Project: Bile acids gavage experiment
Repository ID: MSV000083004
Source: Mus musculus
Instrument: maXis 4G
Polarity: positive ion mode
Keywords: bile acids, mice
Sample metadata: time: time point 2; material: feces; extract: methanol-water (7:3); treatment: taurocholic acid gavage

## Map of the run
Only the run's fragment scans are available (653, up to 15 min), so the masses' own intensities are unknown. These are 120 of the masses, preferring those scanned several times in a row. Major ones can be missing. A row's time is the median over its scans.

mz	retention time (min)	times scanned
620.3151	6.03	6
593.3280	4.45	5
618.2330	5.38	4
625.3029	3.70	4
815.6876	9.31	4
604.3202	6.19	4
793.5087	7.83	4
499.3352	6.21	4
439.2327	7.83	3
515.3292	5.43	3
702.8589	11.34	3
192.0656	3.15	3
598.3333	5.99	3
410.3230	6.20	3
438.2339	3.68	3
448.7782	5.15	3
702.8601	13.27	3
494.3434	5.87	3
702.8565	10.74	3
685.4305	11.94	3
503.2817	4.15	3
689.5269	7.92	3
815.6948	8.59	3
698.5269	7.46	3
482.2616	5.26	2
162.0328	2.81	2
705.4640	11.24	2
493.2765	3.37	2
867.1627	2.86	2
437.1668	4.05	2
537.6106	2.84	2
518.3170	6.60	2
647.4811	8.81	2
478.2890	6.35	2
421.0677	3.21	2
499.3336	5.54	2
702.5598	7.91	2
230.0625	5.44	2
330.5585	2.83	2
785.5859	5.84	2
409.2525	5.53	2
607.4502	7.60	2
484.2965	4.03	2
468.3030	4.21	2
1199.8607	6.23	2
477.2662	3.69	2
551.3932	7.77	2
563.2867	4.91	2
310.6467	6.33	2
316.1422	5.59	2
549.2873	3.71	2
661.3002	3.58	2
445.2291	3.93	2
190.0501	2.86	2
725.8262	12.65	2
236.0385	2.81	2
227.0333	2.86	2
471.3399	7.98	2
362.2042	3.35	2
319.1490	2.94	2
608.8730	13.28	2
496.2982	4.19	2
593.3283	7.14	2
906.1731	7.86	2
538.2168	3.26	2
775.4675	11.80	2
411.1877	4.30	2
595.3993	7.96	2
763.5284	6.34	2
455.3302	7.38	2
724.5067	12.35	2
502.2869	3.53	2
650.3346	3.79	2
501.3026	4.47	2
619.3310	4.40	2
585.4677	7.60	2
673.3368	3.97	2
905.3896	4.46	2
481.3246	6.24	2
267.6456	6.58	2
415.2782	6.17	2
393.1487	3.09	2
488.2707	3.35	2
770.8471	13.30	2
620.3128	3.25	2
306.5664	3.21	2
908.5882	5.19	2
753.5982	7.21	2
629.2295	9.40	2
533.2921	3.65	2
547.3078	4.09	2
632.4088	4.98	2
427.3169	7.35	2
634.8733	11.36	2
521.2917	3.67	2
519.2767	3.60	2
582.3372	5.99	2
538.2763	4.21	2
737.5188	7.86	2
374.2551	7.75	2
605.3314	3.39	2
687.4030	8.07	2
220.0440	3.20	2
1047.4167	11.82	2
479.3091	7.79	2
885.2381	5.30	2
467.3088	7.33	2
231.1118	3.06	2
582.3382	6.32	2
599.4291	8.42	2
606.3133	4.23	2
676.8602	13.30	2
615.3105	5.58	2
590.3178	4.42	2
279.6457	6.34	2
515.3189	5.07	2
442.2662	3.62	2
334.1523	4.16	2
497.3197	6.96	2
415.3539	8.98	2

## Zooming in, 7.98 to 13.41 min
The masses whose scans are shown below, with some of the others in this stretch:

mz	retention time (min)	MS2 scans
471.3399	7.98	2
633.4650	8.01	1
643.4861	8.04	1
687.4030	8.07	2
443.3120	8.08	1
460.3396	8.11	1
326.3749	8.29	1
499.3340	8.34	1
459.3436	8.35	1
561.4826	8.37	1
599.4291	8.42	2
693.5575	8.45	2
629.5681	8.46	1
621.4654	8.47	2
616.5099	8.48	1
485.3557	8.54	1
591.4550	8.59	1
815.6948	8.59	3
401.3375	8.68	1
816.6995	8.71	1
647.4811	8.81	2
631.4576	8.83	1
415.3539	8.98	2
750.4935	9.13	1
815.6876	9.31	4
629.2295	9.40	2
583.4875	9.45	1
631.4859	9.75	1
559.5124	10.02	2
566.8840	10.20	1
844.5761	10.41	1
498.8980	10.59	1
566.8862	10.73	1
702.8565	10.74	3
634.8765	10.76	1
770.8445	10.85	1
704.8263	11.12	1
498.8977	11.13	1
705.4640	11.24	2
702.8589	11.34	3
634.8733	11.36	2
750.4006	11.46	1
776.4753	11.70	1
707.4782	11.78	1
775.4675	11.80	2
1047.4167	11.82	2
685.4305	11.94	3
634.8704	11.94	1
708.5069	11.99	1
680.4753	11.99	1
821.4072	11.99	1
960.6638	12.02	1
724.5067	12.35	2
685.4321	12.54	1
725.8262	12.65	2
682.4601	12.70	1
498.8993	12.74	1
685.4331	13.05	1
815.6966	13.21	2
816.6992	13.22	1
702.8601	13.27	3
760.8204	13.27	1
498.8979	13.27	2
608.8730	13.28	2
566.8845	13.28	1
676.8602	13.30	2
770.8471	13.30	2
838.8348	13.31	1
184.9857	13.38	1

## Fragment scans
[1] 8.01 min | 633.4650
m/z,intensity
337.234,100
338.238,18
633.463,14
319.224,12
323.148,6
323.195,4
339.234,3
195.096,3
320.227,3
Tentative composition C36H66NaO7+. Estimated probability 0.71.
Assigned peaks: 319.224 C18H32NaO3+; 337.234 C18H34NaO4+
Possible structures for C36H66O7 [M+Na]+ (probability): 0.06 CCCCCC=CCC(O)C(O)CCCCCCCC(=O)OC(CCCCCCCC(=O)O)C(O)CC=CCCCCC (in silico); 0.03 CCCCCC=CCC(O)C(O)CCCCCCCC(=O)OC(CC=CCCCCC)C(O)CCCCCCCC(=O)O (in silico); 0.03 CCCCCCC(O)CC=CCCCCCCC(O)C(=O)OC(CCCCCCC=CCC(O)CCCCCC)C(=O)O (in silico); 0.88 something else

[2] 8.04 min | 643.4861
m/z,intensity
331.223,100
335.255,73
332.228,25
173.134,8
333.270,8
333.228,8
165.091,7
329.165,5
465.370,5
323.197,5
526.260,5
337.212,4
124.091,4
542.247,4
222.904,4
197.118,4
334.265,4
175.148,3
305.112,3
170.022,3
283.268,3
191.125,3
Fragments with one fitting formula: 173.134 C13H17+. Candidate ion formulas, none certain: C35H67N2O8+ 0.27.

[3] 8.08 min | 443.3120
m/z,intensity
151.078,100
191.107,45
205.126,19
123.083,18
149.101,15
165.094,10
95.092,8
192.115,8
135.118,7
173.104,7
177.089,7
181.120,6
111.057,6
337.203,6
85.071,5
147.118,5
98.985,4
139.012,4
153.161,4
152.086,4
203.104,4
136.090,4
Tentative composition C28H43O4+. A better scan would help confirm this. Some main peaks are unassigned, so the spectrum may be mixed.

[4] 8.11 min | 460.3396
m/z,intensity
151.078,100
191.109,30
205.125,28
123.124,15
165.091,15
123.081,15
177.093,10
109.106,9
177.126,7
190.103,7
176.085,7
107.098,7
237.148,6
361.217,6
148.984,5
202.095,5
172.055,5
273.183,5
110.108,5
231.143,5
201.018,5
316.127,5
Composition C28H46NO4+; not identified further. Some main peaks are unassigned, so the spectrum may be mixed.

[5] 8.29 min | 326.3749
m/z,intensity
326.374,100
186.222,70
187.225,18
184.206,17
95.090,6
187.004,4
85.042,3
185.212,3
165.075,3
Candidate ion formulas, none certain: C22H48N+ 0.36.

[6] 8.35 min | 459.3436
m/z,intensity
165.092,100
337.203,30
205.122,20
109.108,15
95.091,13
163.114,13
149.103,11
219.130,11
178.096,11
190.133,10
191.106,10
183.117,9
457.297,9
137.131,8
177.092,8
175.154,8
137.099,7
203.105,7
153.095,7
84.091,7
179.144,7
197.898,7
Tentative composition C29H47O4+. Estimated probability 0.89. Class: Prenol lipids.
Assigned peaks: 165.092 C10H13O2+; 177.092 C11H13O2+; 179.144 C12H19O+; 183.117 C14H15+; 191.106 C12H15O2+; 203.105 C13H15O2+; 205.122 C13H17O2+

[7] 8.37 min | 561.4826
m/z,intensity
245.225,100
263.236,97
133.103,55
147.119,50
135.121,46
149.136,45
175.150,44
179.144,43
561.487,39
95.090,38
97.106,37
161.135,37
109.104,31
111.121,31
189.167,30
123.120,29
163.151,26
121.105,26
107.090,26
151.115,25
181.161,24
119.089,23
Unassigned.

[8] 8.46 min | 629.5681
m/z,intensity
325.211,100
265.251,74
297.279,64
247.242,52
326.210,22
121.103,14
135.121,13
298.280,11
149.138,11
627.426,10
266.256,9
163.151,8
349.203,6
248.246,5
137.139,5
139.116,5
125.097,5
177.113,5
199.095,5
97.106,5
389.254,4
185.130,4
Composition C38H77O6+; not identified further. A better scan would help confirm this. Estimated probability 0.95.
Assigned peaks: 125.097 C8H13O+; 247.242 C18H31+; 265.251 C18H33O+; 297.279 C19H37O2+

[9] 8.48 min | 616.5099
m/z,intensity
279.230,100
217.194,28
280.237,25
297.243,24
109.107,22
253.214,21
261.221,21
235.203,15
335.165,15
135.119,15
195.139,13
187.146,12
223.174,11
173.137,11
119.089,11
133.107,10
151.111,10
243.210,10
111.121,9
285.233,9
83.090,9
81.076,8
Tentative composition C35H70NO7+.

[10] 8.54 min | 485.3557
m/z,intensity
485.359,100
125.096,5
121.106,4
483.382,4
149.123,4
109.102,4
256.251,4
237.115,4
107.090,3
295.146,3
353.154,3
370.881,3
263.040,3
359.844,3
Tentative composition C29H50NaO4+. This ion alone may not settle the call.

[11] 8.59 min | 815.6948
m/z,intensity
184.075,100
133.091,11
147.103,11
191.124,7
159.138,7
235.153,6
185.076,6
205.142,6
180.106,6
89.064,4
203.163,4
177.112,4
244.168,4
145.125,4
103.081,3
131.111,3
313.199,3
Fragments are those of a sphingomyelin. Mass fits SM 42:1;O2, C47H95N2O6P, as [M+H]+.
Assigned peaks: 147.103 C7H15O3+; 159.138 C9H19O2+; 203.163 C11H23O3+

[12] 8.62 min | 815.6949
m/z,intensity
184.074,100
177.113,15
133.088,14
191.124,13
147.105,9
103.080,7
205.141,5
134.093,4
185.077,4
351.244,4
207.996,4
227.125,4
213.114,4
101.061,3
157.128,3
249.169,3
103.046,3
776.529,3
Lipid: SM 42:1;O2 (C47H95N2O6P, [M+H]+).
Assigned peaks: 184.074 C5H15NO4P+

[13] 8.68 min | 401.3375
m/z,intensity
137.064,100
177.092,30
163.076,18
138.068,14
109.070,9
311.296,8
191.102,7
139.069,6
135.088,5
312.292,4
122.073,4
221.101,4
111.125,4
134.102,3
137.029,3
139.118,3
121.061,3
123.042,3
Tentative composition C27H45O2+. A better scan would help confirm this. Some main peaks are unassigned, so the spectrum may be mixed.

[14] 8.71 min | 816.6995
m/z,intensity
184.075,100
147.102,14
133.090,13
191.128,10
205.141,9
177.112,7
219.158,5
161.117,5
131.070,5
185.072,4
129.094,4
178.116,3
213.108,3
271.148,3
Tentative composition C47H96N2O6P+. The selected precursor is its M+1 isotope peak. Estimated probability 0.54.

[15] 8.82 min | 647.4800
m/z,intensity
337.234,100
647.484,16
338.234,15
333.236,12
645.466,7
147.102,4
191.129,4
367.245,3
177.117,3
Candidate ion formulas, none certain: C34H67N2O9+ 0.10.

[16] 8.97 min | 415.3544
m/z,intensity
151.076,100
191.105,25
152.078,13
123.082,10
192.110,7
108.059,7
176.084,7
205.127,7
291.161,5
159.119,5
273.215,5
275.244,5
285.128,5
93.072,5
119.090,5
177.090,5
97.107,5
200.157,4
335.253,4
Tentative composition C28H47O2+. Estimated probability 0.73. Class: Prenol lipids. A better scan would help confirm this.
Assigned peaks: 151.076 C9H11O2+
Possible structures for C28H46O2 [M+H]+ (probability): 0.13 CC(C)=CCCC(C)CCCC(C)CCCC1(C)CCc2c(C)c(O)cc(C)c2O1; 0.12 CC(=CCCC1(C)CCc2cc(O)c(C)c(C)c2O1)CCCC(C)CCCC(C)C; 0.75 something else

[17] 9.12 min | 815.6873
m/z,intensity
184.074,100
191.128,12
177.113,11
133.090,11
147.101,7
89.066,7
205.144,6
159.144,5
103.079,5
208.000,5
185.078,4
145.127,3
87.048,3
Tentatively the lipid SM 42:2;O2 (C47H93N2O6P, [M+H]+). The selected precursor is its M+2 isotope peak. Estimated probability 0.50.

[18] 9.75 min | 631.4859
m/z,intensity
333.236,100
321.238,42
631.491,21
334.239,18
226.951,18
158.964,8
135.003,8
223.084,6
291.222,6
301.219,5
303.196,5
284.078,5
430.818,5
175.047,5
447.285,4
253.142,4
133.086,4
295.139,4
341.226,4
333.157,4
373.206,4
Candidate ion formulas, none certain: C34H67N2O8+ 0.10.

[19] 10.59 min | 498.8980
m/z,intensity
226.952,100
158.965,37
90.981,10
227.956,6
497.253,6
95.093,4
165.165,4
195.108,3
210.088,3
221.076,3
Likely salt cluster ion. Estimated probability 0.96.

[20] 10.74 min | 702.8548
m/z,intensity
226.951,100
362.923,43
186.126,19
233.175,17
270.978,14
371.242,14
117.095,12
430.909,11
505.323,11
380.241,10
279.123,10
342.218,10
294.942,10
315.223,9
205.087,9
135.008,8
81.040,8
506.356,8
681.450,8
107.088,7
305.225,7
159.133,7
Likely salt cluster ion: C10H6O16F6Na9+. A better scan would help confirm this. Estimated probability 0.85.

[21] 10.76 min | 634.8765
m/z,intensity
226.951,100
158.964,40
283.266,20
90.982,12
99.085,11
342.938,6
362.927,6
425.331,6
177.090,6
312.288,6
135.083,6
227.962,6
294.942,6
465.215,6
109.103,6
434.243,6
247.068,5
Likely salt cluster ion. A better scan would help confirm this. Estimated probability 0.78.

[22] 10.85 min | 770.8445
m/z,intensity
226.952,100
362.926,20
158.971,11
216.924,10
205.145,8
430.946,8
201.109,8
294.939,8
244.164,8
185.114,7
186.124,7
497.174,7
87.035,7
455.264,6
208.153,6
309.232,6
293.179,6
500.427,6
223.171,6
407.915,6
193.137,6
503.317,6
Likely salt cluster ion: C11H7O18F6Na10+. A better scan would help confirm this. Estimated probability 0.86.

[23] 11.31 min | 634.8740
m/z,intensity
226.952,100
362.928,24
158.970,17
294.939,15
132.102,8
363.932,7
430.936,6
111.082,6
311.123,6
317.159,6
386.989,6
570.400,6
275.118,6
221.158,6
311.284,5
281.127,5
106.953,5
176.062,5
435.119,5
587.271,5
Likely salt cluster ion. Estimated probability 0.80.

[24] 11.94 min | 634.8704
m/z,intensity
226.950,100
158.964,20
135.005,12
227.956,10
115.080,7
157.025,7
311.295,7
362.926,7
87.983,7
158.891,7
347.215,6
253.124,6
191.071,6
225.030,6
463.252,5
Likely inorganic or metal-containing ion. A better scan would help confirm this. Estimated probability 0.77.

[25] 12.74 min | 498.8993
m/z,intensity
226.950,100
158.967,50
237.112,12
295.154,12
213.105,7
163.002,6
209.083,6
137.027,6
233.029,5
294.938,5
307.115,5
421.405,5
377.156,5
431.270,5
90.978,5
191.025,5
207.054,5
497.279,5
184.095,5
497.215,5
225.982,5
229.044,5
Likely salt cluster ion. Estimated probability 0.80.

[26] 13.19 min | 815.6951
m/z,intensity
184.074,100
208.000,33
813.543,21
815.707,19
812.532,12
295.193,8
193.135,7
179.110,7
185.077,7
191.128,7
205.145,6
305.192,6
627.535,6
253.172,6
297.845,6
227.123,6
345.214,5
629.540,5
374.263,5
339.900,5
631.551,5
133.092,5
Lipid: SM 42:1;O2 (C47H95N2O6P, [M+H]+). Only the total of carbons and double bonds is known.
Assigned peaks: 184.074 C5H15NO4P+; 208.000 C5H7NO6P+; 305.192 C22H25O+; 345.214 C13H34N2O6P+; 629.540 C36H74N2O4P+; 631.551 C36H76N2O4P+; 815.707 C47H96N2O6P+ precursor

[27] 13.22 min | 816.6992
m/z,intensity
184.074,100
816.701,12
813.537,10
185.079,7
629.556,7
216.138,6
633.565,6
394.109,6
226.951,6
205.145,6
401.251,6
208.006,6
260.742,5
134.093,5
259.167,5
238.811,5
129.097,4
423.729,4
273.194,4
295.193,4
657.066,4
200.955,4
Likely the lipid SM 42:1;O2 (C47H95N2O6P, [M+H]+). The selected precursor is its M+1 isotope peak. Estimated probability 0.81.

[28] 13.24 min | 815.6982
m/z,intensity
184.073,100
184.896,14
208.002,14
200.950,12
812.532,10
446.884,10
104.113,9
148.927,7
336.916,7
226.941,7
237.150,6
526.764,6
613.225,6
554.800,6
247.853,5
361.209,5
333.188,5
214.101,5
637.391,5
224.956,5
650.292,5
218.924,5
sphingomyelin; SM 42:1;O2; C47H95N2O6P; [M+H]+. Sum composition; the individual chains are not resolved.
Assigned peaks: 184.073 C5H15NO4P+; 237.150 C14H21O3+

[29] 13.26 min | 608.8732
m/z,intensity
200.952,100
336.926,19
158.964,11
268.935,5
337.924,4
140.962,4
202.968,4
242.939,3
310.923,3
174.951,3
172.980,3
Likely inorganic or metal-containing ion. Estimated probability 0.80.

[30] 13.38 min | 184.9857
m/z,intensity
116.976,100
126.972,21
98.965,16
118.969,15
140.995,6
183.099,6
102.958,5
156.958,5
Likely inorganic or metal-containing ion. Estimated probability 0.80.

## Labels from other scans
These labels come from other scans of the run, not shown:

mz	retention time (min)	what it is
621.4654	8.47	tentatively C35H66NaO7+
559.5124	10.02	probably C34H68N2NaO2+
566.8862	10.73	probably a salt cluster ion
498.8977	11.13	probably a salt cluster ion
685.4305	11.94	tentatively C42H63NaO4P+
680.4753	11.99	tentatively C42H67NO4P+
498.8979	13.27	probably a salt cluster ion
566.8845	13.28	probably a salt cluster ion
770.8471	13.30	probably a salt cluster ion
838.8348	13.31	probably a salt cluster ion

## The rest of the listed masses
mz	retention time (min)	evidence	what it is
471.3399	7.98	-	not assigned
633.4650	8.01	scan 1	tentatively C36H66NaO7+
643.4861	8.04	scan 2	not assigned
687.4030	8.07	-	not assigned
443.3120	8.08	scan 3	tentatively C28H43O4+ (the spectrum may be mixed)
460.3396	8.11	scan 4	probably C28H46NO4+ (the spectrum may be mixed)
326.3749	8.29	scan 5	not assigned
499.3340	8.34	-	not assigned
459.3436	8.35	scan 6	tentatively C29H47O4+
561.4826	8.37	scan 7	not assigned
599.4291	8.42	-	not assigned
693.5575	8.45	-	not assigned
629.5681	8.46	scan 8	probably C38H77O6+
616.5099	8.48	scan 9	tentatively C35H70NO7+
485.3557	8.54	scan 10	tentatively C29H50NaO4+
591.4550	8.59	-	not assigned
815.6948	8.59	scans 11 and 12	SM 42:1;O2, C47H95N2O6P [M+H]+
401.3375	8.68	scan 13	tentatively C27H45O2+ (the spectrum may be mixed)
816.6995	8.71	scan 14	perhaps an isotope peak of C47H96N2O6P+
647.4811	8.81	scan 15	not assigned
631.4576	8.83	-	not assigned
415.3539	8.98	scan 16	tentatively C28H47O2+
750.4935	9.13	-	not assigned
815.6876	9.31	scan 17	perhaps an isotope peak of C47H94N2O6P+
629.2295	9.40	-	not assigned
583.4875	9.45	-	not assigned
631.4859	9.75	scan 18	not assigned
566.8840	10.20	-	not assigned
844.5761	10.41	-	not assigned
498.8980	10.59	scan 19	probably a salt cluster ion
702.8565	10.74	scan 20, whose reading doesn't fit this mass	not assigned
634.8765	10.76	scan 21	probably a salt cluster ion
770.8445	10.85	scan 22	probably a salt cluster ion
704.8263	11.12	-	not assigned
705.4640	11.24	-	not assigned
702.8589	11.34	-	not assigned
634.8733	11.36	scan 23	probably a salt cluster ion
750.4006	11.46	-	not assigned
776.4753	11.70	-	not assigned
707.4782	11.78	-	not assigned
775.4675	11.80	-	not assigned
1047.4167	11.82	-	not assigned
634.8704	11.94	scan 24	probably an inorganic or metal-containing ion
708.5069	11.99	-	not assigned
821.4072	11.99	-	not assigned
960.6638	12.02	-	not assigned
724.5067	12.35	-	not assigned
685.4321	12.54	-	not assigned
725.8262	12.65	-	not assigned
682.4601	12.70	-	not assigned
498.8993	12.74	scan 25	probably a salt cluster ion
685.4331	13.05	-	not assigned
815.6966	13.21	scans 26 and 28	SM 42:1;O2, C47H95N2O6P [M+H]+
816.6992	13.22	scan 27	perhaps an isotope peak of C47H96N2O6P+
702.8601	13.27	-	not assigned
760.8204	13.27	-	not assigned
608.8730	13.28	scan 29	probably an inorganic or metal-containing ion
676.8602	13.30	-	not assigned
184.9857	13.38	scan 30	probably an inorganic or metal-containing ion